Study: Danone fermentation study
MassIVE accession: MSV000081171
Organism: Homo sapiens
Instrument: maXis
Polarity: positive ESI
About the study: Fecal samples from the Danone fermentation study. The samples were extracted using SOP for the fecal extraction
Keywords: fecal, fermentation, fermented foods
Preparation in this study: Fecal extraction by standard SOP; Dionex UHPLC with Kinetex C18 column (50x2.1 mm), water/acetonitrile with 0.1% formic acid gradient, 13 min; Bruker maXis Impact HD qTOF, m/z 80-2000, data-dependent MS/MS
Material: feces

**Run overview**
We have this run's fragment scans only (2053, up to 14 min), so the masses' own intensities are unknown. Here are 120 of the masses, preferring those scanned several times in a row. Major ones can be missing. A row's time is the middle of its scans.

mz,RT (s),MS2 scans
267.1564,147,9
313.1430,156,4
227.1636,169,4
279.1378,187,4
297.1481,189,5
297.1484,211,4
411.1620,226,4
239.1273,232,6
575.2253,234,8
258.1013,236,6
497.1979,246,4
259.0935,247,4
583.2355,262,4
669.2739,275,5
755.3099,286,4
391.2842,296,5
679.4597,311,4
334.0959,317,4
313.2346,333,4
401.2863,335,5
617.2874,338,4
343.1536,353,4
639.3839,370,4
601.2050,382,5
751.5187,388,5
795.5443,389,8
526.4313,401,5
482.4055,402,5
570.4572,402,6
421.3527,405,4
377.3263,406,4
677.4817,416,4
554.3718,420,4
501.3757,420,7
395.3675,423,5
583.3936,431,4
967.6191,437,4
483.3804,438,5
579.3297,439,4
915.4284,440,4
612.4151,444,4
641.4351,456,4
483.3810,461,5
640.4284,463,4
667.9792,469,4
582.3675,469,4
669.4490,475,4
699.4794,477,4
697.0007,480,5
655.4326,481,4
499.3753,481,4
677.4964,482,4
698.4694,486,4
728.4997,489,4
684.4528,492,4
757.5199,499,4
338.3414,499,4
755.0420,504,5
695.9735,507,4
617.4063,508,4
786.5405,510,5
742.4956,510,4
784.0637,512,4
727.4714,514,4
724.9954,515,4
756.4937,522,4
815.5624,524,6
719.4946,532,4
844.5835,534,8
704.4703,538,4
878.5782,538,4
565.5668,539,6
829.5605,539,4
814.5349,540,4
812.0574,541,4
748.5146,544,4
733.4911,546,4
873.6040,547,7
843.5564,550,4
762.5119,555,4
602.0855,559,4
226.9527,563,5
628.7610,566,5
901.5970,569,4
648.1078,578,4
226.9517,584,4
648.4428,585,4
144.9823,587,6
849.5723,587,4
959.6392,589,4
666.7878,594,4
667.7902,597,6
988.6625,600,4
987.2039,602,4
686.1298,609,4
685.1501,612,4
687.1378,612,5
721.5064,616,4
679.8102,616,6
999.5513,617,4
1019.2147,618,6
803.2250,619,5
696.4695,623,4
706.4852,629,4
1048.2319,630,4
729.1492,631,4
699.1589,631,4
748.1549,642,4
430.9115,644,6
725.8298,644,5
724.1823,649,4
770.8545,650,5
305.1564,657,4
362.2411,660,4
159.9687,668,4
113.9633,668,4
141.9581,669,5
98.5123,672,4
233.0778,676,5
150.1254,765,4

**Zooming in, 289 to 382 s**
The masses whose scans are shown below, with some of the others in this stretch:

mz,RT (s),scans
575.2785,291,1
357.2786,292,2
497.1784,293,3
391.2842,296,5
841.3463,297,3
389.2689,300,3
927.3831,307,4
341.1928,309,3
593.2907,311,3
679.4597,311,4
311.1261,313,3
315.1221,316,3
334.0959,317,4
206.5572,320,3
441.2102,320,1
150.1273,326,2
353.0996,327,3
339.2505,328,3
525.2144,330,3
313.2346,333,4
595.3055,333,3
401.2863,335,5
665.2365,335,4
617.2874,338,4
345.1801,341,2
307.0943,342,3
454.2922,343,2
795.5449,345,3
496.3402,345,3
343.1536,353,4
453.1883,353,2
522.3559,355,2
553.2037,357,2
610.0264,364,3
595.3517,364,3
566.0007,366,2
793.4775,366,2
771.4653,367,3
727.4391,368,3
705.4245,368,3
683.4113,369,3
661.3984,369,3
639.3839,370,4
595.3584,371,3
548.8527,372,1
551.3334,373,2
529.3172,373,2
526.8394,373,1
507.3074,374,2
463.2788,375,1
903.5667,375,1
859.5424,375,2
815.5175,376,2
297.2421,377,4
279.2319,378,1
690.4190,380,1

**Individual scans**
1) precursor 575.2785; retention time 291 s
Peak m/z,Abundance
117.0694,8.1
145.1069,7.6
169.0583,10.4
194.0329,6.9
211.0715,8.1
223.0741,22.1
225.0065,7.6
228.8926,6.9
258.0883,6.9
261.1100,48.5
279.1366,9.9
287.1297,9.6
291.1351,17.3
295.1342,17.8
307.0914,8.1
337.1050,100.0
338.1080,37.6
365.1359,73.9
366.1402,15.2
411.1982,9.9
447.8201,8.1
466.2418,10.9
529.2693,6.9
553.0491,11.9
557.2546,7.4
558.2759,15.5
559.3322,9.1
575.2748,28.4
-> Small ions: 117.0694 C9H9+.

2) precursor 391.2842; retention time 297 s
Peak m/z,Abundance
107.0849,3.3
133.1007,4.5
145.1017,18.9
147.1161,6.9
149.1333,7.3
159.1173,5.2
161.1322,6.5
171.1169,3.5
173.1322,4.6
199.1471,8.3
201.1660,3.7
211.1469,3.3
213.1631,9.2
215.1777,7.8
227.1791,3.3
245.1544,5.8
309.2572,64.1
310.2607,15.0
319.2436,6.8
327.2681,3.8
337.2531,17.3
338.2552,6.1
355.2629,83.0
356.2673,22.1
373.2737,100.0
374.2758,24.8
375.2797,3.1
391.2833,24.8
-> C24H38O4, [M+H]+: 12-Ketolithocholic acid or an isomer (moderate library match). CC12CCC(O)CC1CCC1C2CC(=O)C2(C)C(C(C)CCC(=O)O)CCC12.
Peak assignments: 391.2833 precursor; 373.2737 C24H37O3+; 355.2629 C24H35O2+; 337.2531 C24H33O+; 327.2681 C23H35O+; 309.2572 C23H33+; 245.1544 C16H21O2+; 227.1791 C17H23+; 213.1631 C16H21+; 199.1471 C15H19+; 161.1322 C12H17+; 145.1017 C11H13+

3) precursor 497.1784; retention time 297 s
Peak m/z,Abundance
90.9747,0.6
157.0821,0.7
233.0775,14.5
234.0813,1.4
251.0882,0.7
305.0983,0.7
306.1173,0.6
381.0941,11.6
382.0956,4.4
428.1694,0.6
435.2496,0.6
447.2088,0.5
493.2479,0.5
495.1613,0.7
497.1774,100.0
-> C25H30NaO9+; most likely C25H30O9 as [M+Na]+. No structure assigned. Class: Benzene and substituted derivatives.
Peak assignments: 497.1774 precursor; 381.0941 C19H18NaO7+; 305.0983 C14H18NaO6+; 251.0882 C11H16NaO5+; 233.0775 C11H14NaO4+

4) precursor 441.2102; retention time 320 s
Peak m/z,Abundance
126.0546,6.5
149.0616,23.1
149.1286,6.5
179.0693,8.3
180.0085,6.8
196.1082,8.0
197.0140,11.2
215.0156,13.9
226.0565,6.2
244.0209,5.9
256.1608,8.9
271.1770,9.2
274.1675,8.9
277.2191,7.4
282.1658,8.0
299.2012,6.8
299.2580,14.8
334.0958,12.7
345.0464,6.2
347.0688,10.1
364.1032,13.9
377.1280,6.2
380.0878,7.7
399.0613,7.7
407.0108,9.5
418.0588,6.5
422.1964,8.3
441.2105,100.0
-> Composition C20H34NaO9+; not identified further. Another ion of the same compound would help confirm this.

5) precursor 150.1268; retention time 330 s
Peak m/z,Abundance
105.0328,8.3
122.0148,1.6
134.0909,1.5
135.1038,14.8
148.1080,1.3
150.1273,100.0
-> Composition C10H16N+; not identified further.
Peak assignments: 150.1273 precursor; 135.1038 C9H13N+•

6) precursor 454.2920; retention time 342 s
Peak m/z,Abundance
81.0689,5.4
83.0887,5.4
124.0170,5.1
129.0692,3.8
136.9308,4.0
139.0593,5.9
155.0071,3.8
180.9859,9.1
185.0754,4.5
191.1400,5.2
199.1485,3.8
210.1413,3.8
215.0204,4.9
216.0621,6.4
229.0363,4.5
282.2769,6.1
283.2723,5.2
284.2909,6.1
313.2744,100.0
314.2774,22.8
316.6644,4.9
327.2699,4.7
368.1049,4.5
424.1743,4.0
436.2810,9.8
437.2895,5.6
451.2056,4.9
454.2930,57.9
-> LPE 16:0, C21H44NO7P, [M+H]+; lysophosphatidylethanolamine by its class-specific fragments.
Peak assignments: 454.2930 precursor; 436.2810 C21H43NO6P+; 313.2744 C19H37O3+; 216.0621 C5H15NO6P+; 81.0689 C6H9+

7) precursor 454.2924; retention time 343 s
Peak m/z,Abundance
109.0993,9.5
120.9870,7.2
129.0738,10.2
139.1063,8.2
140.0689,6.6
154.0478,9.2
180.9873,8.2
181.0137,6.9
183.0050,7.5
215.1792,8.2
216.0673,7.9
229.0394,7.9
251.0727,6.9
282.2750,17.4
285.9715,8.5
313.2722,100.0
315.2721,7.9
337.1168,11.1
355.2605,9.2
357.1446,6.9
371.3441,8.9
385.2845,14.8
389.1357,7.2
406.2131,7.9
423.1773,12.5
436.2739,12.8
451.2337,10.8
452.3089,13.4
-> Fragments are those of a lysophosphatidylethanolamine. Mass fits LPE 16:0, C21H44NO7P, as [M+H]+. The spectrum gives chain length, not branching or attachment site.
Peak assignments: 355.2605 C17H40O5P+; 313.2722 C19H37O3+; 215.1792 C16H23+; 183.0050 C4H8O6P+

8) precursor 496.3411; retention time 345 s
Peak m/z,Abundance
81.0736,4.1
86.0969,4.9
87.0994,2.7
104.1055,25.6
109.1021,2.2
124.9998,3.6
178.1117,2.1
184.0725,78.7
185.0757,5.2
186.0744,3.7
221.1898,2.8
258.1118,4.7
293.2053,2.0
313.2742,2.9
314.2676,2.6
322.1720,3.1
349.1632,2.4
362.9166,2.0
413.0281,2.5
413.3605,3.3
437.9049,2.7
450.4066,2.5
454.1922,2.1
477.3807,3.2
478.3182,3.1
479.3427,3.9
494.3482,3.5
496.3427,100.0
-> [M+H]+ of LPC 16:0, C24H50NO7P (rule-based lipid annotation).
Peak assignments: 496.3427 precursor; 184.0725 C5H15NO4P+; 124.9998 C2H6O4P+; 86.0969 C5H12N+

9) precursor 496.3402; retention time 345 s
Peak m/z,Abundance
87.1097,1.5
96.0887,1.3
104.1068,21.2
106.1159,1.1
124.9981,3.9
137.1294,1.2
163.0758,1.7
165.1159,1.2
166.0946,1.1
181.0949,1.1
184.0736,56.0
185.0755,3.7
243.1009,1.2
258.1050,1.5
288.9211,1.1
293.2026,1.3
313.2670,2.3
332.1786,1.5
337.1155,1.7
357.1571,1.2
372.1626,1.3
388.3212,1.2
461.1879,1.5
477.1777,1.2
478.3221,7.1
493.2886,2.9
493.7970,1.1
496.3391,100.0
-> [M+H]+ of LPC 16:0, C24H50NO7P (rule-based lipid annotation).
Peak assignments: 496.3391 precursor; 184.0736 C5H15NO4P+; 104.1068 C5H14NO+

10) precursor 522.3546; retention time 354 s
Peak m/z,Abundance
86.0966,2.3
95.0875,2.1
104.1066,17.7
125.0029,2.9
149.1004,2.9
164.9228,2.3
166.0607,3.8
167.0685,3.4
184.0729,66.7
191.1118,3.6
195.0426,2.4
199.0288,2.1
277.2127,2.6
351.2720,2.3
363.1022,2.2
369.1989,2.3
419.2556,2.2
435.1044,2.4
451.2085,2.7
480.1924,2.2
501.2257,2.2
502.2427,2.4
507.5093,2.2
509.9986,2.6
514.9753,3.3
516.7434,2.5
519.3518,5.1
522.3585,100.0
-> Fragments are those of a lysophosphatidylcholine. Mass fits LPC 18:1, C26H52NO7P, as [M+H]+.
Peak assignments: 522.3585 precursor; 184.0729 C5H15NO4P+; 104.1066 C5H14NO+

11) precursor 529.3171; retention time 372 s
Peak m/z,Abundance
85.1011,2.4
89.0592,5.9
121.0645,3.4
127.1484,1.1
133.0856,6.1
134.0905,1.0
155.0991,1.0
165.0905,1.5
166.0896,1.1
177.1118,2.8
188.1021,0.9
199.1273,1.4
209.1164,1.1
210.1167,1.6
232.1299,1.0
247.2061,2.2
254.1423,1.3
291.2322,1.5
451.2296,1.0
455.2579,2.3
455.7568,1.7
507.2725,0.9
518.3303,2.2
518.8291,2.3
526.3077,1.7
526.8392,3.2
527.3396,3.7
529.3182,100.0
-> Tentative composition C31H45O7+. This scan alone may not settle the call.

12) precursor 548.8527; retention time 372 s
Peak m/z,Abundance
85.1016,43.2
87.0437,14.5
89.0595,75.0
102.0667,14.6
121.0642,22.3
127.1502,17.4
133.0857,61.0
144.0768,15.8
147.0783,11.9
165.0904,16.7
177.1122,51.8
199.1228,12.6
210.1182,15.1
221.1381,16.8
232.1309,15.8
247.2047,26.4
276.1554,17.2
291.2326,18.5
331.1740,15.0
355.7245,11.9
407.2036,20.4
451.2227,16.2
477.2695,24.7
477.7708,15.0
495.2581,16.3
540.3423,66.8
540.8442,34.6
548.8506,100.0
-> Small ions: 89.0595 C4H9O2+, 87.0437 C4H7O2+, 85.1016 C6H13+. Commonly read as 89.0595 (polyethylene glycol unit), though other structures fit.

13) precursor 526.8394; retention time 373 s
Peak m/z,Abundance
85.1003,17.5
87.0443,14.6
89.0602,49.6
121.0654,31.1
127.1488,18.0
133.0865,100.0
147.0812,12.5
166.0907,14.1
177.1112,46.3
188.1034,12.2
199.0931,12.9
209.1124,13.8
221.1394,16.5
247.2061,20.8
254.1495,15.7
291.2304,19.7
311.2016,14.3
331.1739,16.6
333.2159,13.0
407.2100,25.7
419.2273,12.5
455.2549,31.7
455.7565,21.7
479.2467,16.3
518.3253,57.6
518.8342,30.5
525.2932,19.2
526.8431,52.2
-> Small ions: 133.0865 C6H13O3+, 127.1488 C9H19+, 121.0654 C8H9O+, 89.0602 C4H9O2+, 87.0443 C4H7O2+, 85.1003 C6H13+. Commonly read as 133.0865 (polyethylene glycol unit), 89.0602 (polyethylene glycol unit), though other structures fit.

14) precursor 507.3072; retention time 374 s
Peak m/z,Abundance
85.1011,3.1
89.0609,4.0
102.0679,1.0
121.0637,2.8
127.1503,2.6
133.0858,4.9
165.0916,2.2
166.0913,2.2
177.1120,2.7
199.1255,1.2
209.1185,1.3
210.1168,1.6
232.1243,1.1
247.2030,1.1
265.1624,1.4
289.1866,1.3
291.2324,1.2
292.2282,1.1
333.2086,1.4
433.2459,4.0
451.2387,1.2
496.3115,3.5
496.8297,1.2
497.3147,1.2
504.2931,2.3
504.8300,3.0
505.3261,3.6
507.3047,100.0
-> Tentative composition C30H44NaO5+.

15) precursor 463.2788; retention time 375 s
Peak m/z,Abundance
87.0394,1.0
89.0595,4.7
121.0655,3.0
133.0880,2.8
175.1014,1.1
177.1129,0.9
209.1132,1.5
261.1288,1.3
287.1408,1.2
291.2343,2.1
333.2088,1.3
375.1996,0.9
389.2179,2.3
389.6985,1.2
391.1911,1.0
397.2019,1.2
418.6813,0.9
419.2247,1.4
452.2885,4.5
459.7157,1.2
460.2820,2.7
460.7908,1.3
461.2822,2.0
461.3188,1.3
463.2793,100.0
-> Small ions: 121.0655 C8H9O+, 89.0595 C4H9O2+. Commonly read as 89.0595 (polyethylene glycol unit), though other structures fit.

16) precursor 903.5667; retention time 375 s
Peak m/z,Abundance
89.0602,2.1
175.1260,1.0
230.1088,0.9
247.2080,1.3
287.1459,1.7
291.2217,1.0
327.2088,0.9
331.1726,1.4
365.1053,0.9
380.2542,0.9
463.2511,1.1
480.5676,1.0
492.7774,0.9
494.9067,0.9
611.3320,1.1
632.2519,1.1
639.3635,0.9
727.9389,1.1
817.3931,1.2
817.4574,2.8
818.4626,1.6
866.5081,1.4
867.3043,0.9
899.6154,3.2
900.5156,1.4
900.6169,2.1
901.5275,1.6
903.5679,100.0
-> Tentative composition C45H84NaO16+. Another ion of the same compound would help confirm this.

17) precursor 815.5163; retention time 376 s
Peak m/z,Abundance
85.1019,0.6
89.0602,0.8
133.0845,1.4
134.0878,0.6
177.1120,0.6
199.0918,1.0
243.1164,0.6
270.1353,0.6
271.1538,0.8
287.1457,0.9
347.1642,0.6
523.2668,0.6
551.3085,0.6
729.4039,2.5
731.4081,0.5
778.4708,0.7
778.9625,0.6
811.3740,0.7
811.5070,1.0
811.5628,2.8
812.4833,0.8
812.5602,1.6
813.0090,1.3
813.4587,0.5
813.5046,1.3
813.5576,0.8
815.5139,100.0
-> Tentative composition C41H76NaO14+. Another ion of the same compound would help confirm this.

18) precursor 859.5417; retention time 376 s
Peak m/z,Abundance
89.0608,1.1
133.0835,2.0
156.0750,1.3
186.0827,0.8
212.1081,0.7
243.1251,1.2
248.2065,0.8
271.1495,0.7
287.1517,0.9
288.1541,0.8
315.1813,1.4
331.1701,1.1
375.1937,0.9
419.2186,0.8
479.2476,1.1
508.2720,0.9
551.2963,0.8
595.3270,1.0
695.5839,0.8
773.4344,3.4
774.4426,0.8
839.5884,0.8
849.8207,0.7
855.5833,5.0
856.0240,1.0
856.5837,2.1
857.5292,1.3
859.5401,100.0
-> Tentative composition C43H80NaO15+. This scan alone may not settle the call.

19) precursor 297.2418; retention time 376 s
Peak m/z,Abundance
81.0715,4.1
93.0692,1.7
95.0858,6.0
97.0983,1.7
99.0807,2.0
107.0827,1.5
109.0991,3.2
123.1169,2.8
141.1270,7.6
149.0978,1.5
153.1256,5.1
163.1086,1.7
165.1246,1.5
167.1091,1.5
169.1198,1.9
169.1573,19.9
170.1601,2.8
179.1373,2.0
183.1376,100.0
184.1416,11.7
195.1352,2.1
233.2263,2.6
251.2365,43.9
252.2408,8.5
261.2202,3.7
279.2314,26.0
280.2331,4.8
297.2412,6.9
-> C18H33O3+; most likely C18H32O3 as [M+H]+. No structure assigned.
Peak assignments: 297.2412 precursor; 279.2314 C18H31O2+; 251.2365 C17H31O+; 183.1376 C11H19O2+; 141.1270 C9H17O+; 95.0858 C7H11+

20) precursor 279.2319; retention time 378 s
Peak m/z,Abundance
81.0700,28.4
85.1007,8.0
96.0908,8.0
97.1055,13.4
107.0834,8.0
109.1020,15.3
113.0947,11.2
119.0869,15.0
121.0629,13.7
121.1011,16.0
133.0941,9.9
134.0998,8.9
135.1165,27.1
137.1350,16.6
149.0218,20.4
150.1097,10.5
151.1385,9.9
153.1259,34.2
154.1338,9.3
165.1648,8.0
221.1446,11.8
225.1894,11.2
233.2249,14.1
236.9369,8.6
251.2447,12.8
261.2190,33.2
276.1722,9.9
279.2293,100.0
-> Small ions: 135.1165 C10H15+, 121.1011 C9H13+, 109.1020 C8H13+, 85.1007 C6H13+, 81.0700 C6H9+.

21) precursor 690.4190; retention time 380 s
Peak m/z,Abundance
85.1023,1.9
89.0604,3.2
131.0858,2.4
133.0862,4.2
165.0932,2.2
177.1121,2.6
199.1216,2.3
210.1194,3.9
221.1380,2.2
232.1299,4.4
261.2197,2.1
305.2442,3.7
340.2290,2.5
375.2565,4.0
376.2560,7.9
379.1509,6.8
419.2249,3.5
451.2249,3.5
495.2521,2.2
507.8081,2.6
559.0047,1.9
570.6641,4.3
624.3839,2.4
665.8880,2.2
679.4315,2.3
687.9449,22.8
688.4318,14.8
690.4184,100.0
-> Small ions: 133.0862 C6H13O3+, 131.0858 C10H11+, 89.0604 C4H9O2+. Commonly read as 133.0862 (polyethylene glycol unit), though other structures fit.

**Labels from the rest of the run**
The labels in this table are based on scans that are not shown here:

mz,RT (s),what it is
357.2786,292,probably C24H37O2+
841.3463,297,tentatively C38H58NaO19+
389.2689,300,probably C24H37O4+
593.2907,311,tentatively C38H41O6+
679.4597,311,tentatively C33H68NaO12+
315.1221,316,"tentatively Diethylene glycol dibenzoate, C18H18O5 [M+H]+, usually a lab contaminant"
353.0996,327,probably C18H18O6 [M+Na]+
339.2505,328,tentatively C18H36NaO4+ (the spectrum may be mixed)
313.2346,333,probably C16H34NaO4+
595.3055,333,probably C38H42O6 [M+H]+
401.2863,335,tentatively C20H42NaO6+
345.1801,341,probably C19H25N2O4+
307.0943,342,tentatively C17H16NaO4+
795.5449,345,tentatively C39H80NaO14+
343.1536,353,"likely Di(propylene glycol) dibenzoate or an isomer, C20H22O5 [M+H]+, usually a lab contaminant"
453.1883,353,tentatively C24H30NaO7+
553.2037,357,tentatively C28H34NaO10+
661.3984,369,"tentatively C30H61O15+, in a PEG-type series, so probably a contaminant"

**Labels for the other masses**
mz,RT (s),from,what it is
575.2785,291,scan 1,no label
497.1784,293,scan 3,probably C25H30O9 [M+Na]+
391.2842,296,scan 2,"tentatively 12-Ketolithocholic acid or an isomer, C24H38O4 [M+H]+"
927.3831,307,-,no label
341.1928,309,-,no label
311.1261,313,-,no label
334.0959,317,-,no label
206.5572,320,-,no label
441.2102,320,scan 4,probably C20H34NaO9+
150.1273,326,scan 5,C10H16N+
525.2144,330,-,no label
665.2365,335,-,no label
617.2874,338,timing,probably [M+Na]+ of the molecule that gives 595.3055 (C38H42O6)
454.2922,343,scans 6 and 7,"LPE 16:0, C21H44NO7P [M+H]+"
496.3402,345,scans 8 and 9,"LPC 16:0, C24H50NO7P [M+H]+"
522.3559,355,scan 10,"LPC 18:1, C26H52NO7P [M+H]+"
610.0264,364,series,"likely an ethoxylated polymer, in a series with steps of C2H4O"
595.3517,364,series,"likely an ethoxylated polymer, in a series with steps of C2H4O"
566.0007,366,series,"likely an ethoxylated polymer, in a series with steps of C2H4O"
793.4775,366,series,"likely an ethoxylated polymer, in a series with steps of C2H4O"
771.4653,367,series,"likely an ethoxylated polymer, in a series with steps of C2H4O"
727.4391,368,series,"likely an ethoxylated polymer, in a series with steps of C2H4O"
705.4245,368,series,"likely an ethoxylated polymer, in a series with steps of C2H4O"
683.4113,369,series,"likely an ethoxylated polymer, in a series with steps of C2H4O"
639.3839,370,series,"likely an ethoxylated polymer, in a series with steps of C2H4O"
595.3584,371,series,"likely an ethoxylated polymer, in a series with steps of C2H4O"
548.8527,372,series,"likely an ethoxylated polymer, in a series with steps of C2H4O"
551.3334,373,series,"likely an ethoxylated polymer, in a series with steps of C2H4O"
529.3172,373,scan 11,tentatively C31H45O7+
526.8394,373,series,"likely an ethoxylated polymer, in a series with steps of C2H4O"
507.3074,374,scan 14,"tentatively C30H44NaO5+, in a PEG-type series, so probably a contaminant"
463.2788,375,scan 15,no label
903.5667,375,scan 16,tentatively C45H84NaO16+
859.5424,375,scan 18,tentatively C43H80NaO15+
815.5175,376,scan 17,tentatively C41H76NaO14+
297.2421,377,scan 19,probably C18H32O3 [M+H]+
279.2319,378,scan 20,no label
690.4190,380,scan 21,no label

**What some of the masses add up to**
- At 333 s, 2 masses probably come from one molecule, C38H42O6: 595.3055 [M+H]+ and 617.2874 [M+Na]+.